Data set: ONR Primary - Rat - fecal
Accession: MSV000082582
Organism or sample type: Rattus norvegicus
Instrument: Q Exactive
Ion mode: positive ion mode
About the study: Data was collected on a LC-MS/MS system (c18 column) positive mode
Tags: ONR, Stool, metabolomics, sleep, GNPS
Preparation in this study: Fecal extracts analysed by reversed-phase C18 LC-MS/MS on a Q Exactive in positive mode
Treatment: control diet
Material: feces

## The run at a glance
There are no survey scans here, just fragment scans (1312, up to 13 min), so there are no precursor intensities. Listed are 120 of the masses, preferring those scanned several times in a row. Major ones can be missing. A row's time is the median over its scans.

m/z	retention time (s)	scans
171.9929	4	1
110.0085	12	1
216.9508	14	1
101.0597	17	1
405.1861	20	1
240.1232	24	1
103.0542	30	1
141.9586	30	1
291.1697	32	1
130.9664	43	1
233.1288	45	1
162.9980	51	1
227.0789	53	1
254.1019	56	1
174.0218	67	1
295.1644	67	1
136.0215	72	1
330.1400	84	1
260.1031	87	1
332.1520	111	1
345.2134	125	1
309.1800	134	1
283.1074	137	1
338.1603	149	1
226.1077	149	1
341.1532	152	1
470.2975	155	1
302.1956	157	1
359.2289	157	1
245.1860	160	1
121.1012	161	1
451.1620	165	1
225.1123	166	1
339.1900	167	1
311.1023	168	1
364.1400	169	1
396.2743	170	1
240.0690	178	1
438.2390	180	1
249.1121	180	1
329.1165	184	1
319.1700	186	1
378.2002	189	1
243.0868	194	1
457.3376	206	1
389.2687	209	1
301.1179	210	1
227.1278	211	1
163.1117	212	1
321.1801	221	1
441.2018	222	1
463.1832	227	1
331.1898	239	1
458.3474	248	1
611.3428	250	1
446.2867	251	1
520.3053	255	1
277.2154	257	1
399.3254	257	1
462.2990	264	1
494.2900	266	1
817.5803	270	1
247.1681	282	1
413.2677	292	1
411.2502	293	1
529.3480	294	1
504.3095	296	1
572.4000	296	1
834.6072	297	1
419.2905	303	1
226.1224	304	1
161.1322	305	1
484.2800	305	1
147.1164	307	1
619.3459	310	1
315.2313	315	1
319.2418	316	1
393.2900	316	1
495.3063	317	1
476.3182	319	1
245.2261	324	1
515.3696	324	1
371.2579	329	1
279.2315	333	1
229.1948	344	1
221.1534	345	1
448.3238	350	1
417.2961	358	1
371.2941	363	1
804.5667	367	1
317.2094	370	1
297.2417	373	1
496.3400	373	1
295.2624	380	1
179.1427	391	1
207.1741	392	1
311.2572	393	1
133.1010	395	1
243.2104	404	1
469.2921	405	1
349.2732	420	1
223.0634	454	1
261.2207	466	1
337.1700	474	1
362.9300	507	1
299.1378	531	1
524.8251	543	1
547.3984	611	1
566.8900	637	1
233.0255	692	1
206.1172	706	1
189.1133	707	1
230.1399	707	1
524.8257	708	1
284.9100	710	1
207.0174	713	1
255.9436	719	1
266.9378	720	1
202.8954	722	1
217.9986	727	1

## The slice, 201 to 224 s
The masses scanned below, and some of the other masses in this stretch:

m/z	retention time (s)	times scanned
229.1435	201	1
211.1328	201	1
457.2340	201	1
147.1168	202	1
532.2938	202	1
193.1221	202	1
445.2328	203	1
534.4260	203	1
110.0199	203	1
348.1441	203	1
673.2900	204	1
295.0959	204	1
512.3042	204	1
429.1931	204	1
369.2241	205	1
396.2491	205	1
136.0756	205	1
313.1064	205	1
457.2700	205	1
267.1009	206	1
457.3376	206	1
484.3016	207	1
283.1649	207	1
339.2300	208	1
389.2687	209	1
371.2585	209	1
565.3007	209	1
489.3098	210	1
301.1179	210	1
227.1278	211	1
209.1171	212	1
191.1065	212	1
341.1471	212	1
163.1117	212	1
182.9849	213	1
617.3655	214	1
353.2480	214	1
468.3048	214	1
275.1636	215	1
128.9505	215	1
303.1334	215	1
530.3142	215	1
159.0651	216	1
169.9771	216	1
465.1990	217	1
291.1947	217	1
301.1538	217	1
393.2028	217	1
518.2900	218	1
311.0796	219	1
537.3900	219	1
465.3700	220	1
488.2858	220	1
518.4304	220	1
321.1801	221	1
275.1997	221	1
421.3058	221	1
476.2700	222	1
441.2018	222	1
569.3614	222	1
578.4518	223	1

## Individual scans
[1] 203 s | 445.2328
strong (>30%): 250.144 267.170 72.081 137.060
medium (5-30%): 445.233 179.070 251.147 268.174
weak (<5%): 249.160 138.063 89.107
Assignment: [M+H]+ of C24H32N2O6; best candidate, uncertain: JBIR-94, COc1cc(CCC(=O)NCCCCNC(=O)CCc2ccc(O)c(OC)c2)ccc1O. Confidence 0.70.
Chance of each structure for C24H32N2O6 [M+H]+:
JBIR-94, COc1cc(CCC(=O)NCCCCNC(=O)CCc2ccc(O)c(OC)c2)ccc1O: 0.70
none of these: 0.30
Annotated peaks:
445.233 C24H33N2O6+ precursor
267.170 C14H23N2O3+
250.144 C14H20NO3+
249.160 C14H21N2O2+
179.070 C10H11O3+
137.060 C8H9O2+
72.081 C4H10N+

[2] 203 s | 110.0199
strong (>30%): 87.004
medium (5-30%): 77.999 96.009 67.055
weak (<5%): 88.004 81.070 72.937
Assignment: Reads as inorganic or metal-containing ion. A better scan would help confirm this. Confidence 0.90.

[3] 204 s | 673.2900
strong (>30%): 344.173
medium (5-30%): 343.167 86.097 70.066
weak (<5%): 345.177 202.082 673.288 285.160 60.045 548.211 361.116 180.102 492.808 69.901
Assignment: Fragments with one fitting formula: 86.097 C5H12N+, 70.066 C4H8N+.

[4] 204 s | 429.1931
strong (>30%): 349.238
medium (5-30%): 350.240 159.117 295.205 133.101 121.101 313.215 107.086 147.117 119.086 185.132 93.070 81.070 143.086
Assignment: C21H33O7S+; most likely C21H32O7S as [M+H]+. No structure assigned. Confidence 0.88. Class: Steroids and steroid derivatives.
Annotated peaks:
349.238 C21H33O4+ (loss of SO3)
185.132 C14H17+
159.117 C12H15+
147.117 C11H15+
143.086 C11H11+
133.101 C10H13+
121.101 C9H13+
119.086 C9H11+
107.086 C8H11+
93.070 C7H9+
81.070 C6H9+

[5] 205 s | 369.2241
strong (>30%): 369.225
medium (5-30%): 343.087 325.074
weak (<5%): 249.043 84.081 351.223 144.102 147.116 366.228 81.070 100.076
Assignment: Fragments with one fitting formula: 144.102 C7H14NO2+, 100.076 C5H10NO+, 84.081 C5H10N+, 81.070 C6H9+. Often a marker: 84.081 (lysine or pipecolate immonium); isomers are possible.

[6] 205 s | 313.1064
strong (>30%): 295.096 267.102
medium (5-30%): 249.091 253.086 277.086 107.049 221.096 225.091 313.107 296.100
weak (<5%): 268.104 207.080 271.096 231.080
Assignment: C18H17O5+; most likely C18H16O5 as [M+H]+. No structure assigned. Confidence 0.90.
Annotated peaks:
313.107 C18H17O5+ precursor
295.096 C18H15O4+ (loss of H2O)
277.086 C18H13O3+ (loss of 2 H2O)
267.102 C17H15O3+ (loss of CH2O2)
253.086 C16H13O3+ (loss of C2H4O2)
249.091 C17H13O2+ (loss of CH2O2 + H2O)
225.091 C15H13O2+ (loss of C3H4O3)
221.096 C16H13O+ (loss of C2H4O4)
107.049 C7H7O+

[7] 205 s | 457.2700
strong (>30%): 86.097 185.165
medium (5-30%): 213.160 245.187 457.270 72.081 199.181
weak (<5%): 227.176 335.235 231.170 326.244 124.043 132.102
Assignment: Formula candidates: C26H37N2O5+, score 0.53. If right, neutral C26H36N2O5, [M+H]+. If C26H37N2O5+: assigned ions: 245.187 C12H25N2O3+, 213.160 C11H21N2O2+, 199.181 C11H23N2O+, 185.165 C10H21N2O+, 86.097 C5H12N+, 72.081 C4H10N+.

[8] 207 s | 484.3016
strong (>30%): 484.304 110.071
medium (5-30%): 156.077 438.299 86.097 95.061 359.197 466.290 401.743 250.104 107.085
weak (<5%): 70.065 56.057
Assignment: C24H42N3O7+; most likely C24H41N3O7 as [M+H]+. No structure assigned. Confidence 0.79. Class: Carboxylic acids and derivatives.
Chance of each structure for C24H41N3O7 [M+H]+:
CC(CCCCCCCCCC(=O)NC(Cc1cnc[nH]1)C(=O)O)OC1OC(C)C(O)CC1O (in silico): 0.11
none of these: 0.89
Annotated peaks:
484.304 C24H42N3O7+ precursor
466.290 C24H40N3O6+ (loss of H2O)
250.104 C8H16N3O6+
156.077 C6H10N3O2+
110.071 C5H8N3+
107.085 C8H11+
95.061 C5H7N2+
86.097 C5H12N+
70.065 C4H8N+

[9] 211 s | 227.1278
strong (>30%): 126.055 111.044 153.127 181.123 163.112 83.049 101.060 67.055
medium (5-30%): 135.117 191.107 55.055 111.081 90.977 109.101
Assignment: Mass differences fit 2 H2O to 191.107, CH2O2 to 181.123, CH2O2 + H2O to 163.112, C2H2O3 to 153.127. Fragments with one fitting formula: 163.112 C11H15O+, 135.117 C10H15+, 111.081 C7H11O+, 111.044 C6H7O2+, 109.101 C8H13+, 101.060 C5H9O2+, 83.049 C5H7O+, 67.055 C5H7+, 55.055 C4H7+.

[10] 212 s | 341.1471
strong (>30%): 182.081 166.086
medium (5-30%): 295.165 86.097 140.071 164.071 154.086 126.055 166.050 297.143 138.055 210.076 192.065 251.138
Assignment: C17H22N2NaO4+; most likely C17H22N2O4 as [M+Na]+. No structure assigned. This ion alone may not settle the call. Confidence 0.88.
Annotated peaks:
251.138 C13H19N2O3+ (loss of C4H3NaO)
210.076 C10H12NO4+
192.065 C10H10NO3+
182.081 C9H12NO3+
166.086 C9H12NO2+
166.050 C8H8NO3+
164.071 C9H10NO2+
154.086 C8H12NO2+
140.071 C7H10NO2+
138.055 C7H8NO2+
126.055 C6H8NO2+
86.097 C5H12N+

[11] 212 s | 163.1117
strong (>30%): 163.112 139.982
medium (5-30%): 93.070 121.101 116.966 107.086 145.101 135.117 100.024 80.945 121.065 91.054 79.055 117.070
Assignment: Composition C11H15O+; not identified further. Confidence 1.00.
Annotated peaks:
163.112 C11H15O+ precursor
145.101 C11H13+ (loss of H2O)
135.117 C10H15+ (loss of CO)
121.101 C9H13+ (loss of C2H2O)
121.065 C8H9O+ (loss of C3H6)
117.070 C9H9+ (loss of C2H6O)
107.086 C8H11+ (loss of C3H4O)
93.070 C7H9+ (loss of C4H6O)
91.054 C7H7+ (loss of C4H8O)
79.055 C6H7+ (loss of C5H8O)

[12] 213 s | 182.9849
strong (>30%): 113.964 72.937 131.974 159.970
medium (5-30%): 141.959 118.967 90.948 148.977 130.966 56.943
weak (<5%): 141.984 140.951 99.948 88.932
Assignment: Reads as inorganic or metal-containing ion. Confidence 0.80.

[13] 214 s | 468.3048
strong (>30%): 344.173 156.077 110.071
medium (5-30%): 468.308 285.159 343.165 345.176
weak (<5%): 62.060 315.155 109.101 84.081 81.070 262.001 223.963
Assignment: Composition C24H42N3O6+; not identified further. A better scan would help confirm this.

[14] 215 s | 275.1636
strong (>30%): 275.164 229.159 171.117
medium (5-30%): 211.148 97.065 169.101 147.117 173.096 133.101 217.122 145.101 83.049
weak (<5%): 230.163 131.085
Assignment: Tentatively CC12CCCC3(OC1=O)C2CC=C1CC(=O)CCC13C or a related isomer (C17H22O3, [M+H]+). Confidence 0.51.
Chance of each structure for C17H22O3 [M+H]+:
CC12CCCC3(OC1=O)C2CC=C1CC(=O)CCC13C: 0.15
CC1(C(=O)O)CCCC2(C)C3=CC(=O)CCC3=CCC12: 0.07
CC12CCC(=O)C=C1CCC1C2=CCCC1(C)C(=O)O: 0.06
CC1C(=O)CCC2(C)C1=CCC1(C(=O)O)CCCC=C21: 0.05
none of these: 0.67
Annotated peaks:
275.164 C17H23O3+ precursor
229.159 C16H21O+ (loss of CH2O2)
217.122 C14H17O2+ (loss of C3H6O)
211.148 C16H19+ (loss of CH2O2 + H2O)
173.096 C12H13O+
171.117 C13H15+
169.101 C13H13+
147.117 C11H15+
145.101 C11H13+
133.101 C10H13+
131.085 C10H11+
97.065 C6H9O+
83.049 C5H7O+

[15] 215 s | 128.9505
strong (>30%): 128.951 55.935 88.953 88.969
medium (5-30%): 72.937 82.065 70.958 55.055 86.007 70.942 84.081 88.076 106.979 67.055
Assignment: Reads as inorganic or metal-containing ion. Confidence 0.80.

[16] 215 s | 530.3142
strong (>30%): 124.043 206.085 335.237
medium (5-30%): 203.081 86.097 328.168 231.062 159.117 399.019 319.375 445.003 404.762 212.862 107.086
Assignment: Fragments with one fitting formula: 159.117 C12H15+, 107.086 C8H11+, 86.097 C5H12N+.

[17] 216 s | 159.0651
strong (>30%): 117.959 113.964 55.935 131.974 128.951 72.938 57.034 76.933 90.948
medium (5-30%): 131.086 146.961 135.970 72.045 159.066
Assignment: Tentative composition C7H11O4+. A better scan would help confirm this. Much of the strong signal is not assigned to this ion.

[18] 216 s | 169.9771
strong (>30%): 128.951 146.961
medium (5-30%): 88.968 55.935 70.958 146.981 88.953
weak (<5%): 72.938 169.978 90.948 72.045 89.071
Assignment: Reads as inorganic or metal-containing ion. Confidence 0.80.

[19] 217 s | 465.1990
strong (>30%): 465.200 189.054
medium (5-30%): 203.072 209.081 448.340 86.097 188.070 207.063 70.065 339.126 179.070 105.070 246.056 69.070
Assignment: C24H30N2NaO6+; most likely C24H30N2O6 as [M+Na]+. No structure assigned. This ion alone may not settle the call. Confidence 0.84.
Annotated peaks:
465.200 C24H30N2NaO6+ precursor
339.126 C23H17NO2+•
209.081 C11H13O4+
207.063 C9H12NaO4+
189.054 C11H9O3+
188.070 C11H10NO2+
179.070 C10H11O3+
105.070 C8H9+
86.097 C5H12N+
70.065 C4H8N+
69.070 C5H9+

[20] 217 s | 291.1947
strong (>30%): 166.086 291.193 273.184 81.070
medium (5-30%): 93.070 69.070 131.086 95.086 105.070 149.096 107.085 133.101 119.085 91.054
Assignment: Mass differences fit H2O to 273.184. Fragments with one fitting formula: 149.096 C10H13O+, 133.101 C10H13+, 131.086 C10H11+, 119.085 C9H11+, 107.085 C8H11+, 105.070 C8H9+, 95.086 C7H11+, 93.070 C7H9+, 91.054 C7H7+, 81.070 C6H9+, 69.070 C5H9+.

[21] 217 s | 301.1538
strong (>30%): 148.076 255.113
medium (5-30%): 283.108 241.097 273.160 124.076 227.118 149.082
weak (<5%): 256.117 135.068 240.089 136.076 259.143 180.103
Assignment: Tentative composition C17H21N2O3+. A better scan would help confirm this. Confidence 0.90.
Annotated peaks:
273.160 C16H21N2O2+ (loss of CO)
255.113 C15H15N2O2+ (loss of C2H6O)
241.097 C14H13N2O2+ (loss of C3H8O)
227.118 C14H15N2O+ (loss of C3H6O2)
148.076 C9H10NO+
124.076 C7H10NO+

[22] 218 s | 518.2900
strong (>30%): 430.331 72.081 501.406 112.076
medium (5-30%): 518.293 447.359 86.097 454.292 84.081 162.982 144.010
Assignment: C27H45NNaO5S+; most likely C27H45NO5S as [M+Na]+. No structure assigned. This ion alone may not settle the call. Confidence 0.77.
Annotated peaks:
518.293 C27H45NNaO5S+ precursor
454.292 C26H41NNaO4+ (loss of CH4OS)
162.982 C6H4NaO2S+
144.010 C3H7NNaO2S+
112.076 C6H10NO+
86.097 C5H12N+
84.081 C5H10N+
72.081 C4H10N+

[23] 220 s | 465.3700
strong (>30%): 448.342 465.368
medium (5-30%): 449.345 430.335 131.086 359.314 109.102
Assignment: C27H49N2O4+; most likely C27H48N2O4 as [M+H]+. No structure assigned. Confidence 0.75.
Chance of each structure for C27H48N2O4 [M+H]+:
CC(CCC(=O)NCCCN)C1CCC2C3C(O)C(O)C4CC(O)CCC4(C)C3CCC12C (in silico): 0.15
CC(CCC(=O)NCCCN)C1C(O)CC2C3C(O)CC4CC(O)CCC4(C)C3CCC21C (in silico): 0.04
none of these: 0.81
Annotated peaks:
465.368 C27H49N2O4+ precursor
448.342 C27H46NO4+ (loss of NH3)
131.086 C10H11+
109.102 C8H13+

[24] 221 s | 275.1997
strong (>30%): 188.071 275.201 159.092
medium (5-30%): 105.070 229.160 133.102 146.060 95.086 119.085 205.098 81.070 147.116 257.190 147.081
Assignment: Composition C18H27O2+; not identified further. A better scan would help confirm this.

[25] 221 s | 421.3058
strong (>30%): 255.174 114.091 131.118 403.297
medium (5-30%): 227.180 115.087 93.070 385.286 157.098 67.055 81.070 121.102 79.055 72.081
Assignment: Mass differences fit H2O to 403.297, 2 H2O to 385.286. Formula candidates: C24H41N2O4+, score 0.97. If right, neutral C24H40N2O4, [M+H]+. If C24H41N2O4+: fragments: 403.297 C24H39N2O3+, 385.286 C24H37N2O2+, 227.180 C17H23+, 157.098 C7H13N2O2+, 131.118 C6H15N2O+, 121.102 C9H13+, 115.087 C5H11N2O+, 114.091 C6H12NO+, 93.070 C7H9+, 81.070 C6H9+, 79.055 C6H7+, 72.081 C4H10N+, 67.055 C5H7+.

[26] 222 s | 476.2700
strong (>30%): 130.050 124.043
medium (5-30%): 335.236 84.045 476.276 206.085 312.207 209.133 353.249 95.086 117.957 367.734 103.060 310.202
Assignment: Fragments with one fitting formula: 130.050 C5H8NO3+, 95.086 C7H11+, 84.045 C4H6NO+.

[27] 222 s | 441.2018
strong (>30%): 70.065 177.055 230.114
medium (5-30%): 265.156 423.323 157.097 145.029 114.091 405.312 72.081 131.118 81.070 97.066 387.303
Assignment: Likely Diferuloyl putrescine, COc1cc(C=CC(=O)NCCCCNC(=O)C=Cc2ccc(O)c(OC)c2)ccc1O or a close isomer (C24H28N2O6, [M+H]+). Confidence 0.71.
Chance of each structure for C24H28N2O6 [M+H]+:
Diferuloyl putrescine, COc1cc(C=CC(=O)NCCCCNC(=O)C=Cc2ccc(O)c(OC)c2)ccc1O: 0.44
COc1ccc(C=CC(=O)NCCCCNC(=O)C=Cc2ccc(OC)c(O)c2)cc1O: 0.07
none of these: 0.49
Annotated peaks:
265.156 C14H21N2O3+
177.055 C10H9O3+
157.097 C7H13N2O2+
145.029 C9H5O2+
131.118 C6H15N2O+
114.091 C6H12NO+
97.066 C6H9O+
81.070 C6H9+
72.081 C4H10N+
70.065 C4H8N+

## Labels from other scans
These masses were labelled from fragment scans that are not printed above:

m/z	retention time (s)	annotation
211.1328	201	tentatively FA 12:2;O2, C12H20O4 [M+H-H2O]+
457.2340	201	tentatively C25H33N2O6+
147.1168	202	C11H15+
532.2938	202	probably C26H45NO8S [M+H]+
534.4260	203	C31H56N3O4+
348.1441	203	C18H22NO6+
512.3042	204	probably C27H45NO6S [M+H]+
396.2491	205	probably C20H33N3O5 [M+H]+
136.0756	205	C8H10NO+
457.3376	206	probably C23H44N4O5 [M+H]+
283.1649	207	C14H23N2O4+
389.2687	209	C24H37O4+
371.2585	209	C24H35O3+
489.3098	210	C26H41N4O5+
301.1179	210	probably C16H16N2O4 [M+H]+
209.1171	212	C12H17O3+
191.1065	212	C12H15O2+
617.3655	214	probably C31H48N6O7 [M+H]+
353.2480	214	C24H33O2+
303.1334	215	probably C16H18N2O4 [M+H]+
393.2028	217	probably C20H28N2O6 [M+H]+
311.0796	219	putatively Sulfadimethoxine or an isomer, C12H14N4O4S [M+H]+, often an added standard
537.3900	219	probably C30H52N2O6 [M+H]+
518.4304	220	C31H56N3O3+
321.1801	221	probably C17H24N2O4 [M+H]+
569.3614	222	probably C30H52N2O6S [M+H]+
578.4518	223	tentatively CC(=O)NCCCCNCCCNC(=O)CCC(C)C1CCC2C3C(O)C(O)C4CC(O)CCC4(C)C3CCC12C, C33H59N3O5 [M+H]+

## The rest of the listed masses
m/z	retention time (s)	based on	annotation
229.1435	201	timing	probably [M+H]+ of the molecule that gives 211.1328 (tentatively FA 12:2;O2)
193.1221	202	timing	probably [M+H-2H2O]+ of the molecule that gives 211.1328 (tentatively FA 12:2;O2)
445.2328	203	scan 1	tentatively JBIR-94, C24H32N2O6 [M+H]+
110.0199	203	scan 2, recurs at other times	probably an inorganic or metal-containing ion (perhaps background, or a peak's tail)
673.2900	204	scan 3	unknown
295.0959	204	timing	probably [M+H-H2O]+ of the molecule that gives 313.1064 (C18H16O5)
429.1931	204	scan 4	probably C21H32O7S [M+H]+
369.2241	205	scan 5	unknown
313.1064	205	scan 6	probably C18H16O5 [M+H]+
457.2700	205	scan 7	unknown
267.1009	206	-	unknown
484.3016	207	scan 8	probably C24H41N3O7 [M+H]+
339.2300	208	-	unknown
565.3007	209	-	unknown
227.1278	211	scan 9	unknown
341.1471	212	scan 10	probably C17H22N2O4 [M+Na]+
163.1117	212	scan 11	C11H15O+
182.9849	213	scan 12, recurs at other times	probably an inorganic or metal-containing ion (perhaps background, or a peak's tail)
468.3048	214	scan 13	probably C24H42N3O6+
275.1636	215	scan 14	tentatively CC12CCCC3(OC1=O)C2CC=C1CC(=O)CCC13C or an isomer, C17H22O3 [M+H]+
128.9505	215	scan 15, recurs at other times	probably an inorganic or metal-containing ion (perhaps background, or a peak's tail)
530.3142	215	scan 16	unknown
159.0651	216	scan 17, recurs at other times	tentatively C7H11O4+ (the spectrum may be mixed) (perhaps background, or a peak's tail)
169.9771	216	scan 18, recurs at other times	probably an inorganic or metal-containing ion (perhaps background, or a peak's tail)
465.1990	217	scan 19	probably C24H30N2O6 [M+Na]+
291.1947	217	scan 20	unknown
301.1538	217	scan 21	tentatively C17H21N2O3+
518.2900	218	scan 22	probably C27H45NO5S [M+Na]+
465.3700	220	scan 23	probably C27H48N2O4 [M+H]+
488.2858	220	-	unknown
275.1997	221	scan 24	probably C18H27O2+
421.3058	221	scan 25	unknown
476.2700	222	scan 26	unknown
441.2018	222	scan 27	likely Diferuloyl putrescine or an isomer, C24H28N2O6 [M+H]+

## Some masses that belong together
- At 201 s, 3 masses probably come from one molecule, tentatively FA 12:2;O2 (C12H20O4): 211.1328 [M+H-H2O]+, 229.1435 [M+H]+ and 193.1221 [M+H-2H2O]+.
- At 205 s, 2 masses probably come from one molecule, C18H16O5: 313.1064 [M+H]+ and 295.0959 [M+H-H2O]+.